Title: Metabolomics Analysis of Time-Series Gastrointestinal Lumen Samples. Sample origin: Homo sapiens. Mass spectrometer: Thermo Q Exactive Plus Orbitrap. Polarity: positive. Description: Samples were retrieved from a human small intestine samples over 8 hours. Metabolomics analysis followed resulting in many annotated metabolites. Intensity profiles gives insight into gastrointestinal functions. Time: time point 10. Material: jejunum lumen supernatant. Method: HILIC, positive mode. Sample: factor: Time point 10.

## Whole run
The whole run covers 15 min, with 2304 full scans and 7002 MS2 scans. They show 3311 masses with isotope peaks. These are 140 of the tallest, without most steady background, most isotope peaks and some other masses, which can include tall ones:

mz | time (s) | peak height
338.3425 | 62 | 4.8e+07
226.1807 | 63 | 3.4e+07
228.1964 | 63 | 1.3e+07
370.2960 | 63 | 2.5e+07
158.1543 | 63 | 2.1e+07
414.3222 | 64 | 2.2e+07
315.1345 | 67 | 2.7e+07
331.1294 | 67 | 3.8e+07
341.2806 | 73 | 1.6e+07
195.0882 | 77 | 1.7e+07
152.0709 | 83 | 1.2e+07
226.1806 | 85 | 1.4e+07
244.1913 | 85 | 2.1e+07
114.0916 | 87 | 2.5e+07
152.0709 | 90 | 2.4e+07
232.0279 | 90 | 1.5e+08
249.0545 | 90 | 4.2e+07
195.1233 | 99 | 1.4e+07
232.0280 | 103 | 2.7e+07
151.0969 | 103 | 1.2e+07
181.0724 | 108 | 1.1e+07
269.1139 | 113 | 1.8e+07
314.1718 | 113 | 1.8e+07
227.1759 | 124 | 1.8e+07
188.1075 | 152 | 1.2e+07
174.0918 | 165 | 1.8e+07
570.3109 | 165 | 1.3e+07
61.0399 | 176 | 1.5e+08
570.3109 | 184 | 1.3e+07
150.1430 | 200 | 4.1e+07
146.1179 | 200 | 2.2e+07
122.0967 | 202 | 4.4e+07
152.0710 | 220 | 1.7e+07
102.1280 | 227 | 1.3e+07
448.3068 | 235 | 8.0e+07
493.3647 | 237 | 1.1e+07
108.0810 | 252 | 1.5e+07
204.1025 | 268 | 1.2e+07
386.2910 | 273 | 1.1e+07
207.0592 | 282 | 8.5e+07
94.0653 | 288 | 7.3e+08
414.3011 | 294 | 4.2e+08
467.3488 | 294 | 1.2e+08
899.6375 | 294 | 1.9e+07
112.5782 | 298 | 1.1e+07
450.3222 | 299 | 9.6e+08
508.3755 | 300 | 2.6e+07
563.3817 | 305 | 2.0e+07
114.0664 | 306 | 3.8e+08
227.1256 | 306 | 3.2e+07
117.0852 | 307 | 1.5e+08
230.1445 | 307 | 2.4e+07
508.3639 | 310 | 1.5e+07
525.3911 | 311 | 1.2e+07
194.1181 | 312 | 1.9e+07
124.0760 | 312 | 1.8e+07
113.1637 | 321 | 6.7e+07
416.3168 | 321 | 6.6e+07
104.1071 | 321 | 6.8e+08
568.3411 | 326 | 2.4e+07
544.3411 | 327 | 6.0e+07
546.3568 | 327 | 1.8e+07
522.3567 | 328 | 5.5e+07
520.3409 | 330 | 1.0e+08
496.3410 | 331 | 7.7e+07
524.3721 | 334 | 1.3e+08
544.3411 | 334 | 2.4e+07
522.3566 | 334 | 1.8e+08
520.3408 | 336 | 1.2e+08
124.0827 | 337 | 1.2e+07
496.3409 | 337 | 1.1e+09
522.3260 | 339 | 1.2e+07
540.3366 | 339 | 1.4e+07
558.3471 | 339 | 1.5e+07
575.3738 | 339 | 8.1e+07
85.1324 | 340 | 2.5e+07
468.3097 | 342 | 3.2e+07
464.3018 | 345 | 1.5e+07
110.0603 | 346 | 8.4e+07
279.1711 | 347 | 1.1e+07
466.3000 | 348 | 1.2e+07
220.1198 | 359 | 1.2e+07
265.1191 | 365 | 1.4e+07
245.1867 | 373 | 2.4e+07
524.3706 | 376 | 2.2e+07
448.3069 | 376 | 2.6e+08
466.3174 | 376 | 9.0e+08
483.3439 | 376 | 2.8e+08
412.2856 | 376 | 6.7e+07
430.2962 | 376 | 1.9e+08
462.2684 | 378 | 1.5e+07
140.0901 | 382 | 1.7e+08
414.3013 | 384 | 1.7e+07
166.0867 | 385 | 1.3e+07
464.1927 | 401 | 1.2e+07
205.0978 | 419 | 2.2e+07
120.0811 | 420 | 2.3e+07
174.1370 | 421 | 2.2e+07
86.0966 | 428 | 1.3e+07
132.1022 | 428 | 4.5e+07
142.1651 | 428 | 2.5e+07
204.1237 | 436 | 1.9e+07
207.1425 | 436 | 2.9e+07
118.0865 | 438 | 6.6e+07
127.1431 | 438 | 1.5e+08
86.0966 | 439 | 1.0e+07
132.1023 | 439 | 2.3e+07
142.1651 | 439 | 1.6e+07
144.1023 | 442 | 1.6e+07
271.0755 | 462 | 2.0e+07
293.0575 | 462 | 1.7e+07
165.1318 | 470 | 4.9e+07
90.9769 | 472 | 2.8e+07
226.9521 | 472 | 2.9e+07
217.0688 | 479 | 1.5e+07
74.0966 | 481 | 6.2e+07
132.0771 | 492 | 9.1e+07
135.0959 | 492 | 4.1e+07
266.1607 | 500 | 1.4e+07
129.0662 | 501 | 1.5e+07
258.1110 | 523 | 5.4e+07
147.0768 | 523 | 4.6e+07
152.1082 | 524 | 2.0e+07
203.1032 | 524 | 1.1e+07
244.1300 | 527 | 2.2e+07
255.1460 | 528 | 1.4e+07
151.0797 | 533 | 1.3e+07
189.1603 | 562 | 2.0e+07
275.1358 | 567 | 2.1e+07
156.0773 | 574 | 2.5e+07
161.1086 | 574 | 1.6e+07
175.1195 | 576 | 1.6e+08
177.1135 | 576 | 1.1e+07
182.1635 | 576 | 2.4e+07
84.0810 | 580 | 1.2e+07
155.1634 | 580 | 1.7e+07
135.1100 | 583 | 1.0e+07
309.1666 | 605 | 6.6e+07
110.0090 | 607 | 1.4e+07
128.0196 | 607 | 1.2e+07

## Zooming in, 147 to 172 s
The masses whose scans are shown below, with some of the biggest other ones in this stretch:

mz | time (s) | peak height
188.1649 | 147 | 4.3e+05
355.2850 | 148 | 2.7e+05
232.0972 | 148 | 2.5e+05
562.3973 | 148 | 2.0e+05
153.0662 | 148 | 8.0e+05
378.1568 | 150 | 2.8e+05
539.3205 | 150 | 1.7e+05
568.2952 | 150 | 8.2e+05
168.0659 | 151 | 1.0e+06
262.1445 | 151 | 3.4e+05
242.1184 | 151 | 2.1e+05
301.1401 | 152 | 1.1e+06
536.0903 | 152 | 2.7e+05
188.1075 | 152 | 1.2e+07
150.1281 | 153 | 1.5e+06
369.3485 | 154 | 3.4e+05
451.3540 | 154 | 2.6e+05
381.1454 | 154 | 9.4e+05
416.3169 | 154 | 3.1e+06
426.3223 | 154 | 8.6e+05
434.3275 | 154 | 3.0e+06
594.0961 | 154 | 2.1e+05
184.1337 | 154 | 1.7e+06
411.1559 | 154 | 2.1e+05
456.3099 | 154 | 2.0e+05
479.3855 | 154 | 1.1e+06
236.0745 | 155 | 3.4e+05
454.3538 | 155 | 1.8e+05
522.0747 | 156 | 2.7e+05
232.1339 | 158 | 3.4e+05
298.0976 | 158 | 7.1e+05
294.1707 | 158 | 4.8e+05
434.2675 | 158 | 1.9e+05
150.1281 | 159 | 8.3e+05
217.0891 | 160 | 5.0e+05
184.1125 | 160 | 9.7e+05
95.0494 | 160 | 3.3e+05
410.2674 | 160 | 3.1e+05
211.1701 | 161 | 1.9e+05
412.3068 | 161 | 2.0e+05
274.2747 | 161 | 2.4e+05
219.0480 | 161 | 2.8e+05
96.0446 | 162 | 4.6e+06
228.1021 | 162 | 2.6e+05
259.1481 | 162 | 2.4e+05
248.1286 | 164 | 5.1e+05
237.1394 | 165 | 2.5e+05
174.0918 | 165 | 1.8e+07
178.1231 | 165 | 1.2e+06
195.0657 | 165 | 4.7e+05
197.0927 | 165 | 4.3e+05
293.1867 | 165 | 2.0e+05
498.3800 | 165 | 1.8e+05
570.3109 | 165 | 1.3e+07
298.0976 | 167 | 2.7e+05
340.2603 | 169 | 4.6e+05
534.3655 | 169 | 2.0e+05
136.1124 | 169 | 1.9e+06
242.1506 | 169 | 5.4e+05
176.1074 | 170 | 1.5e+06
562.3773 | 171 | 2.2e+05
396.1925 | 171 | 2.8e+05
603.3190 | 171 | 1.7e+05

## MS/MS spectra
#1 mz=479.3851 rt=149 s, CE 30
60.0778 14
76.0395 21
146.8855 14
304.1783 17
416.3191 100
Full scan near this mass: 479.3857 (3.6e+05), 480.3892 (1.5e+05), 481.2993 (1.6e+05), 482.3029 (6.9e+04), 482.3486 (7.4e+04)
Best ion formula, uncertain: C28H51N2O4+.

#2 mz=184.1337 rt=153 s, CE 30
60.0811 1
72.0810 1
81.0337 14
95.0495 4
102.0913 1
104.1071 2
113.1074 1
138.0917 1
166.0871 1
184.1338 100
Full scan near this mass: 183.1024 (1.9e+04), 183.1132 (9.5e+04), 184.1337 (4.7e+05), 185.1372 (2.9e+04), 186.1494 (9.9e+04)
Ion formula C10H18NO2+; adduct and structure open.
Assigned peaks: 184.1338 C10H18NO2+ (precursor); 138.0917 C8H12NO+ (loss of C2H6O); 104.1071 C5H14NO+ (loss of C5H4O); 102.0913 C5H12NO+ (loss of C5H6O); 95.0495 C6H7O+ (loss of C4H11NO); 81.0337 C5H5O+; 60.0811 C3H10N+

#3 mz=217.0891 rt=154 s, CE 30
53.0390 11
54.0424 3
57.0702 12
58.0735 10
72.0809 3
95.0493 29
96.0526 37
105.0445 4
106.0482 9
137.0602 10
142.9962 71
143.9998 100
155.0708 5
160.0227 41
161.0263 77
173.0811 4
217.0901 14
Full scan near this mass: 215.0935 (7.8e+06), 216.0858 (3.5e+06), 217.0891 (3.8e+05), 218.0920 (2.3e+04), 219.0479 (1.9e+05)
Likely magnesium adduct ion: MgC4H16N3O4Na+.

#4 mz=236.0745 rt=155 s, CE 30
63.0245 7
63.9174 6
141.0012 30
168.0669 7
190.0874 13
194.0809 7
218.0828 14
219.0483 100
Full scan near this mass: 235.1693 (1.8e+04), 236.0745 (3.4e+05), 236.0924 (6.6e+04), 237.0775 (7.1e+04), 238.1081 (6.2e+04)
Likely Diphenylsulfone, O=S(=O)(c1ccccc1)c1ccccc1 (C12H10O2S, [M+NH4]+).
Assigned peaks: 219.0483 C12H11O2S+ (loss of NH3); 190.0874 C11H12NO2+ (loss of CH2S); 141.0012 C6H5O2S+ (piece *S(=O)(=O)c1ccccc1)
Chance of each structure for C12H10O2S [M+NH4]+: 0.88 Diphenylsulfone, O=S(=O)(c1ccccc1)c1ccccc1; 0.12 not listed

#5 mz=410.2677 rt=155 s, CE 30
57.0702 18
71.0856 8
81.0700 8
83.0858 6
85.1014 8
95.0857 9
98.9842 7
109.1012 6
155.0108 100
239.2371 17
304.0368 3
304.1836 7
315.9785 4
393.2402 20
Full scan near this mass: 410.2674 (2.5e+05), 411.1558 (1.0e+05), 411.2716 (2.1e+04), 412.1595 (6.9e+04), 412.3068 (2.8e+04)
[M+NH4]+ of C19H37O6P; a weak lead is CPA(16:0/0:0), CCCCCCCCCCCCCCCC(=O)OCC1COP(=O)(O)O1 or something close to it.
Assigned peaks: 393.2402 C19H38O6P+ (loss of NH3); 239.2371 C16H31O+; 155.0108 C3H8O5P+; 109.1012 C8H13+; 98.9842 H4O4P+; 95.0857 C7H11+; 85.1014 C6H13+; 83.0858 C6H11+; 81.0700 C6H9+; 71.0856 C5H11+; 57.0702 C4H9+

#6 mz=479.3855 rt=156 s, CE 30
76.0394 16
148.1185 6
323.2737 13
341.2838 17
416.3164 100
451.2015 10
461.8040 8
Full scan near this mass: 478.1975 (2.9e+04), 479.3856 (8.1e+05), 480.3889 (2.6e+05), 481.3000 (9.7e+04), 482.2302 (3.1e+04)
C28H51N2O4+; most likely C28H47NO4 as [M+NH4]+. No structure assigned. Class: Steroids and steroid derivatives.
Assigned peaks: 416.3164 C26H42NO3+; 76.0394 C2H6NO2+
Chance of each structure for C28H47NO4 [M+NH4]+: 0.14 gamma-aminobutyrolithocholic acid, CC(CCC(=O)NCCCC(=O)O)C1CCC2C3CCC4CC(O)CCC4(C)C3CCC12C; 0.06 CCOC1CCC2(C)C(CCC3C2CCC2(C)C(C(C)CCC(=O)NCC(=O)O)CCC32)C1 (in silico); 0.05 Glycolithocholic acid ethyl ester, CCOC(=O)CNC(=O)CCC(C)C1CCC2C3CCC4CC(O)CCC4(C)C3CCC12C; 0.75 not listed

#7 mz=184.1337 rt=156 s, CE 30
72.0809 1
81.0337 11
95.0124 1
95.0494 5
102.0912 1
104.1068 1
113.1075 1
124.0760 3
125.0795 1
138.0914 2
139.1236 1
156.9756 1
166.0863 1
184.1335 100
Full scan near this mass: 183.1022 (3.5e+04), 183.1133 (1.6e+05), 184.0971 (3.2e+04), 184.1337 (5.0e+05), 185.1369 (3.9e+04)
C10H18NO2+; most likely C10H18NO2 as [M]+. No structure assigned.
Assigned peaks: 184.1335 C10H18NO2+ (precursor); 138.0914 C8H12NO+ (loss of C2H6O); 124.0760 C7H10NO+ (loss of C3H8O); 104.1068 C5H14NO+ (loss of C5H4O); 102.0912 C5H12NO+ (loss of C5H6O); 95.0494 C6H7O+ (loss of C4H11NO); 95.0124 C5H3O2+; 81.0337 C5H5O+; 72.0809 C4H10N+
Chance of each structure for C10H18NO2 [M]+: 0.20 C[N+](C)(C)CCOCc1ccco1 (in silico); 0.80 not listed

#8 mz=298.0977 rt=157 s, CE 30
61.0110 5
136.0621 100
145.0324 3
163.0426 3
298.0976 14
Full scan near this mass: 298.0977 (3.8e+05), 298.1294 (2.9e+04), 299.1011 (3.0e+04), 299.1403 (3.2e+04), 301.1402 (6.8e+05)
5'-methylthioadenosine, C11H15N5O3S, [M+H]+, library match (level 2). SMILES CSCC1OC(n2cnc3c(N)ncnc32)C(O)C1O No standard was run, so an isomer is possible.
Assigned peaks: 298.0976 C11H16N5O3S+ (precursor); 163.0426 C6H11O3S+ (piece *C1OC(CSC)C(O)C1O); 145.0324 C6H9O2S+; 136.0621 C5H6N5+ protonated adenine; 61.0110 C2H5S+

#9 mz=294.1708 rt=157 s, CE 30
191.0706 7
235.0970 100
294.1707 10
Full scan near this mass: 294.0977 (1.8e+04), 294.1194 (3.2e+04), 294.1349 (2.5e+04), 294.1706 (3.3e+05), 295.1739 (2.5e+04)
Ion formula C16H24NO4+; adduct and structure open.
Assigned peaks: 294.1707 C16H24NO4+ (precursor); 235.0970 C13H15O4+ (loss of C3H9N); 191.0706 C11H11O3+

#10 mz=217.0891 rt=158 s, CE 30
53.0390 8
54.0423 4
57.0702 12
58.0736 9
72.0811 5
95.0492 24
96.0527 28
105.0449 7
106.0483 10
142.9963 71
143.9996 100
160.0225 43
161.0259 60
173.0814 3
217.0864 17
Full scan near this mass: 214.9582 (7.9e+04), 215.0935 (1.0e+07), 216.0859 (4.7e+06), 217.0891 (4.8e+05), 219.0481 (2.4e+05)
Likely magnesium adduct ion: MgC4H16N3O4Na+.

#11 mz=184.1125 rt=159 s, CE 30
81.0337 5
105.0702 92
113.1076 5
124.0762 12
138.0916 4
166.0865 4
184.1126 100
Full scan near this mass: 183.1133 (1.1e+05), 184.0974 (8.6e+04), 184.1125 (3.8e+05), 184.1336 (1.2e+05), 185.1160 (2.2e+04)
C13H14N+; most likely C13H14N as [M]+. No structure assigned.
Assigned peaks: 184.1126 C13H14N+ (precursor); 105.0702 C8H9+ (loss of C5H5N)
Chance of each structure for C13H14N [M]+: 0.18 1-[(3-methylphenyl)methyl]pyridin-1-ium, Cc1cccc(C[n+]2ccccc2)c1; 0.14 1-(2-phenylethyl)pyridin-1-ium, c1ccc(CC[n+]2ccccc2)cc1; 0.08 1-[(2-methylphenyl)methyl]pyridin-1-ium, Cc1ccccc1C[n+]1ccccc1; 0.60 not listed

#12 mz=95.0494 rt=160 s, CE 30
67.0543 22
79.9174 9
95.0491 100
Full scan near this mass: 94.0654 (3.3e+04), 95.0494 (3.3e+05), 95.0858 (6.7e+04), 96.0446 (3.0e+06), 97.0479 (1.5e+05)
Ion formula C6H7O+; adduct and structure open. A better scan would help confirm this.
Assigned peaks: 95.0491 C6H7O+ (precursor); 67.0543 C5H7+ (loss of CO)

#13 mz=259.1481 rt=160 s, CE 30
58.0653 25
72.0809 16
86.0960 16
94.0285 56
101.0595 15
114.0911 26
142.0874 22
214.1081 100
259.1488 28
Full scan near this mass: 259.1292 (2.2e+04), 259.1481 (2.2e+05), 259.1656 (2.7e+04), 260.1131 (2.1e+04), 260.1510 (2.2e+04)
Low-mass fragments fit 101.0595 C5H9O2+, 72.0809 C4H10N+, 58.0653 C3H8N+. No formula scored well. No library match.

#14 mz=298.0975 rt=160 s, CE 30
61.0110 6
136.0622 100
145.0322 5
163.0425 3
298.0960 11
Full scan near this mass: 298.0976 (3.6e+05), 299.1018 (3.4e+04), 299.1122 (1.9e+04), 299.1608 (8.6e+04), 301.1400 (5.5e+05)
[M+H]+ of 5'-methylthioadenosine (C11H15N5O3S); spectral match. CSCC1OC(n2cnc3c(N)ncnc32)C(O)C1O.
Assigned peaks: 298.0960 C11H16N5O3S+ (precursor); 163.0425 C6H11O3S+ (piece *C1OC(CSC)C(O)C1O); 145.0322 C6H9O2S+; 136.0622 C5H6N5+ protonated adenine; 61.0110 C2H5S+

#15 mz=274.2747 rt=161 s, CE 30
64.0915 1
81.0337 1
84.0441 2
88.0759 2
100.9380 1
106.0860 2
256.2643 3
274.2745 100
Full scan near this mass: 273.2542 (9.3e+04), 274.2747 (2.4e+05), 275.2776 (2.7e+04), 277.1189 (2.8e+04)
Ion formula C16H36NO2+; adduct and structure open.
Assigned peaks: 274.2745 C16H36NO2+ (precursor); 256.2643 C16H34NO+ (loss of H2O)

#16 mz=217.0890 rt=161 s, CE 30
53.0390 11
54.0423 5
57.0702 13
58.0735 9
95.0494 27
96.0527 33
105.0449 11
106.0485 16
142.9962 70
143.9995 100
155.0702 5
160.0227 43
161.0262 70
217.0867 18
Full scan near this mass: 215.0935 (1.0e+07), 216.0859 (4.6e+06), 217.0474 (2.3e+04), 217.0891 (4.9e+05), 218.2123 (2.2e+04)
Likely magnesium adduct ion: MgC4H16N3O4Na+.

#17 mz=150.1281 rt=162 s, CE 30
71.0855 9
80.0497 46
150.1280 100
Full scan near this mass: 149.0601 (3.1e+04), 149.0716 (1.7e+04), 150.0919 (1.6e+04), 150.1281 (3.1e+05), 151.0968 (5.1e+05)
Ion formula C10H16N+; adduct and structure open.
Assigned peaks: 150.1280 C10H16N+ (precursor); 80.0497 C5H6N+ (loss of C5H10); 71.0855 C5H11+ (loss of C5H5N)
Chance of each structure for C10H16N [M]+: 0.26 1-pentylpyridin-1-ium, CCCCC[n+]1ccccc1; 0.13 1-(3-methylbutyl)pyridin-1-ium, CC(C)CC[n+]1ccccc1; 0.12 1-(2-methylbutyl)pyridin-1-ium, CCC(C)C[n+]1ccccc1; 0.49 not listed

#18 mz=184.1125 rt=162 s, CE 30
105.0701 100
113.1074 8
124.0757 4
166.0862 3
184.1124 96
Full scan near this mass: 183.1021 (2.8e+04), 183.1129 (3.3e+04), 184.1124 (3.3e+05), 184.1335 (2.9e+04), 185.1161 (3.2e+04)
C13H14N+; most likely C13H14N as [M]+. No structure assigned.
Assigned peaks: 184.1124 C13H14N+ (precursor); 105.0701 C8H9+ (loss of C5H5N)
Chance of each structure for C13H14N [M]+: 0.18 1-[(3-methylphenyl)methyl]pyridin-1-ium, Cc1cccc(C[n+]2ccccc2)c1; 0.14 1-(2-phenylethyl)pyridin-1-ium, c1ccc(CC[n+]2ccccc2)cc1; 0.08 1-[(2-methylphenyl)methyl]pyridin-1-ium, Cc1ccccc1C[n+]1ccccc1; 0.60 not listed

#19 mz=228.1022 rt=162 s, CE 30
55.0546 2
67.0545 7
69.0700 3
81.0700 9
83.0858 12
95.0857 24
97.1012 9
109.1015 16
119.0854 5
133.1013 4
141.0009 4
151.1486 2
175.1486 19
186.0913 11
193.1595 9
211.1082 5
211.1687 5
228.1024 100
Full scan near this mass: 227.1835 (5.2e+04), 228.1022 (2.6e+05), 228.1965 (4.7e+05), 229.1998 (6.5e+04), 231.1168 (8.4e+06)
Precursor loses C2H2O to 186.0913. Low-mass fragments fit 133.1013 C10H13+, 119.0854 C9H11+, 95.0857 C7H11+, 81.0700 C6H9+, 69.0700 C5H9+, 67.0545 C5H7+, 55.0546 C4H7+. No formula scored well. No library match. The spectrum may be mixed.

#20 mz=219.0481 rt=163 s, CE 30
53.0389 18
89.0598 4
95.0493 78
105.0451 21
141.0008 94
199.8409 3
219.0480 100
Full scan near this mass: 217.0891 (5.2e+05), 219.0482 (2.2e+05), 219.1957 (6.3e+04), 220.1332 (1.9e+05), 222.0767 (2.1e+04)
C12H11O2S+; most likely C12H10O2S as [M+H]+. No structure assigned. Class: Benzene and substituted derivatives.
Assigned peaks: 219.0480 C12H11O2S+ (precursor); 141.0008 C6H5O2S+ (loss of C6H6); 95.0493 C6H7O+; 53.0389 C4H5+
Chance of each structure for C12H10O2S [M+H]+: 0.45 Diphenylsulfone, O=S(=O)(c1ccccc1)c1ccccc1; 0.55 not listed

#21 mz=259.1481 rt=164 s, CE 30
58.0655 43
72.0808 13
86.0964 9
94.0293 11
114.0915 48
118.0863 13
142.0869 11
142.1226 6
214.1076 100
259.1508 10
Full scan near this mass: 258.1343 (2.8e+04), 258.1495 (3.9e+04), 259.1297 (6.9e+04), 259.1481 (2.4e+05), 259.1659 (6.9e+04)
Low-mass fragments fit 142.1226 C8H16NO+, 142.0869 C7H12NO2+, 118.0863 C5H12NO2+, 114.0915 C6H12NO+, 86.0964 C5H12N+, 72.0808 C4H10N+, 58.0655 C3H8N+. No formula scored well. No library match.

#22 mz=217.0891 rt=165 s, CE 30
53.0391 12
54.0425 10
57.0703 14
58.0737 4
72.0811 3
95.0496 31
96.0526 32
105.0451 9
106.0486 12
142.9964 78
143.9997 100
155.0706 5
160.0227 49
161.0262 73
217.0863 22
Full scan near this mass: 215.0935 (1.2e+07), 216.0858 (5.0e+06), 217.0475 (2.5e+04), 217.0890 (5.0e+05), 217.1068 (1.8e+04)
Likely magnesium adduct ion: MgC4H16N3O4Na+.

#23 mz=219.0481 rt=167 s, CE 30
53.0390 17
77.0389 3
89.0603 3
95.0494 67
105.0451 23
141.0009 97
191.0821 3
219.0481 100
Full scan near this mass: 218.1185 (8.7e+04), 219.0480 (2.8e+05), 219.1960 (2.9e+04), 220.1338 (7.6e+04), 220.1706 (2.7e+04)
C12H11O2S+; most likely C12H10O2S as [M+H]+. No structure assigned. Class: Benzene and substituted derivatives.
Assigned peaks: 219.0481 C12H11O2S+ (precursor); 141.0009 C6H5O2S+ (loss of C6H6); 95.0494 C6H7O+; 53.0390 C4H5+
Chance of each structure for C12H10O2S [M+H]+: 0.45 Diphenylsulfone, O=S(=O)(c1ccccc1)c1ccccc1; 0.55 not listed

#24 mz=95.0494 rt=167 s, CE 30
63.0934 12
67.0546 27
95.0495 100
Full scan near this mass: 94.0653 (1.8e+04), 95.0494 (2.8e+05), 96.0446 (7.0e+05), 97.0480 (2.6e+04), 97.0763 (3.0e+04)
Ion formula C6H7O+; adduct and structure open. A better scan would help confirm this.
Assigned peaks: 95.0495 C6H7O+ (precursor); 67.0546 C5H7+ (loss of CO)

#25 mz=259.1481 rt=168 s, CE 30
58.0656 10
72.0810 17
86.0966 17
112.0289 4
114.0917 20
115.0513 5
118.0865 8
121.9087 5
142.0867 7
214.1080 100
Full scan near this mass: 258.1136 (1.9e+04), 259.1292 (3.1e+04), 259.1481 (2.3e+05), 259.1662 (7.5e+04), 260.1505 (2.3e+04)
Low-mass fragments fit 142.0867 C7H12NO2+, 118.0865 C5H12NO2+, 114.0917 C6H12NO+, 86.0966 C5H12N+, 72.0810 C4H10N+, 58.0656 C3H8N+. Often a marker: 86.0966 (leucine or isoleucine immonium); isomers are possible. No formula scored well. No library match.

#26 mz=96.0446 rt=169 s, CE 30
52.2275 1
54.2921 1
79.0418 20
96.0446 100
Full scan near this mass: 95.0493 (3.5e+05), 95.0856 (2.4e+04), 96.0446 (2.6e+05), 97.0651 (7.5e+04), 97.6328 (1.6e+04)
C5H6NO+; most likely C5H5NO as [M+H]+. No structure assigned. A better scan would help confirm this.
Assigned peaks: 96.0446 C5H6NO+ (precursor); 79.0418 C5H5N+•
Chance of each structure for C5H5NO [M+H]+: 0.24 Pyridine-N-oxide, [O-][n+]1ccccc1; 0.76 not listed

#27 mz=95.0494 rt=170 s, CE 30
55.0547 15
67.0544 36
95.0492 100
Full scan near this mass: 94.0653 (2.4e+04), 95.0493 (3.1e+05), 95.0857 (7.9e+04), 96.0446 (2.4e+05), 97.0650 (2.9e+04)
Ion formula C6H7O+; adduct and structure open. A better scan would help confirm this.
Assigned peaks: 95.0492 C6H7O+ (precursor); 67.0544 C5H7+ (loss of CO)

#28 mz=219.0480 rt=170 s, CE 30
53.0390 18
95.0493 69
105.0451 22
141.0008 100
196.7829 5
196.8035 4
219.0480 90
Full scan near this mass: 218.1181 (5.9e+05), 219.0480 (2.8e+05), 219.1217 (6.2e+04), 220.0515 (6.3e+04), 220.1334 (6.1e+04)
C12H11O2S+; most likely C12H10O2S as [M+H]+. No structure assigned. Class: Benzene and substituted derivatives.
Assigned peaks: 219.0480 C12H11O2S+ (precursor); 141.0008 C6H5O2S+ (loss of C6H6); 95.0493 C6H7O+; 53.0390 C4H5+
Chance of each structure for C12H10O2S [M+H]+: 0.45 Diphenylsulfone, O=S(=O)(c1ccccc1)c1ccccc1; 0.55 not listed

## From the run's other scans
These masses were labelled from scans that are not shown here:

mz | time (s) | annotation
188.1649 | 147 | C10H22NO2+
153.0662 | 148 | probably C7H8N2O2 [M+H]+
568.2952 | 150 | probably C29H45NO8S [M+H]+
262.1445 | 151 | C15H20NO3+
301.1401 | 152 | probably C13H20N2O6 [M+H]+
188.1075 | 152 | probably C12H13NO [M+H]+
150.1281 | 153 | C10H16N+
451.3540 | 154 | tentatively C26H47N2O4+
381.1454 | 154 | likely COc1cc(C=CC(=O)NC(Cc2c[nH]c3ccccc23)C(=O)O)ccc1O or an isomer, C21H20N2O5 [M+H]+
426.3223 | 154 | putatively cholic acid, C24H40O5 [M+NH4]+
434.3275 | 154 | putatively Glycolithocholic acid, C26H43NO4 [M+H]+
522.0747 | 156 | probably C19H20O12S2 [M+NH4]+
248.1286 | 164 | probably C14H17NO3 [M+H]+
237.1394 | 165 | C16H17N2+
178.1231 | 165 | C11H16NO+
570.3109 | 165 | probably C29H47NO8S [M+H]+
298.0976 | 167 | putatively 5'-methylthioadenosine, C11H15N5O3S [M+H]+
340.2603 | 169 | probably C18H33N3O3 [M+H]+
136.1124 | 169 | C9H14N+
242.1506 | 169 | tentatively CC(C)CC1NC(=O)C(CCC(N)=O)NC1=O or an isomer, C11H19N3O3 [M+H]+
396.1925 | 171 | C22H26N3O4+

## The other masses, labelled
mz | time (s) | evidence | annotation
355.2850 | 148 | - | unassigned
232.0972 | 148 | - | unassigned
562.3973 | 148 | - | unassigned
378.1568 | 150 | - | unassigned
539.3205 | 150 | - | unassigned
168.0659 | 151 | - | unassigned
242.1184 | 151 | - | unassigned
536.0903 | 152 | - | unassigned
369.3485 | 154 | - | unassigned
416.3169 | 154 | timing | probably [M+H-H2O]+ of the molecule that gives 434.3275 (putatively Glycolithocholic acid)
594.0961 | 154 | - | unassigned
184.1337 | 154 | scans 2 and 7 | probably C10H18NO2 [M]+
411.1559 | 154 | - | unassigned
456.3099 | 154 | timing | probably [M+Na]+ of the molecule that gives 434.3275 (putatively Glycolithocholic acid)
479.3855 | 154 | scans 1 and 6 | probably C28H47NO4 [M+NH4]+
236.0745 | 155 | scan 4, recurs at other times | likely Diphenylsulfone, C12H10O2S [M+NH4]+, usually a lab contaminant (perhaps background, or a peak's tail)
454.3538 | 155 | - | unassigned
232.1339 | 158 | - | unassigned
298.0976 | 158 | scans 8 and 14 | putatively 5'-methylthioadenosine, C11H15N5O3S [M+H]+
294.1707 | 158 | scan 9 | C16H24NO4+
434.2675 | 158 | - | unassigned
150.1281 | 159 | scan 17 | C10H16N+
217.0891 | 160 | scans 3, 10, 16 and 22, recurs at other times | probably a magnesium adduct ion (perhaps background, or a peak's tail)
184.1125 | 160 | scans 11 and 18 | probably C13H14N [M]+
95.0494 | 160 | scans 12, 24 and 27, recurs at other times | probably C6H7O+ (perhaps background, or a peak's tail)
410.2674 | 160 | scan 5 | tentatively CPA(16:0/0:0) or an isomer, C19H37O6P [M+NH4]+
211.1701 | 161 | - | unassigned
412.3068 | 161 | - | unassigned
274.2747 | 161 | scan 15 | C16H36NO2+
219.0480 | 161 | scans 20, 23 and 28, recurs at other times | probably C12H10O2S [M+H]+ (perhaps background, or a peak's tail)
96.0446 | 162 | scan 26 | probably C5H5NO [M+H]+
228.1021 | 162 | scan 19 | unassigned
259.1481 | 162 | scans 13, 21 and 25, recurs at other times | unassigned (perhaps background, or a peak's tail)
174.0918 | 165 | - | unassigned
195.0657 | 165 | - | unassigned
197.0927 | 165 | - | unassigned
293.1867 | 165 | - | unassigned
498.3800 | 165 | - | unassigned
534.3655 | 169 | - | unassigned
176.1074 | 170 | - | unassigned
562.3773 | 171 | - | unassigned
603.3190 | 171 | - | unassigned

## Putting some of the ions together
- At 154 s, 3 masses probably come from one molecule, putatively Glycolithocholic acid (C26H43NO4): 434.3275 [M+H]+, 456.3099 [M+Na]+ and 416.3169 [M+H-H2O]+.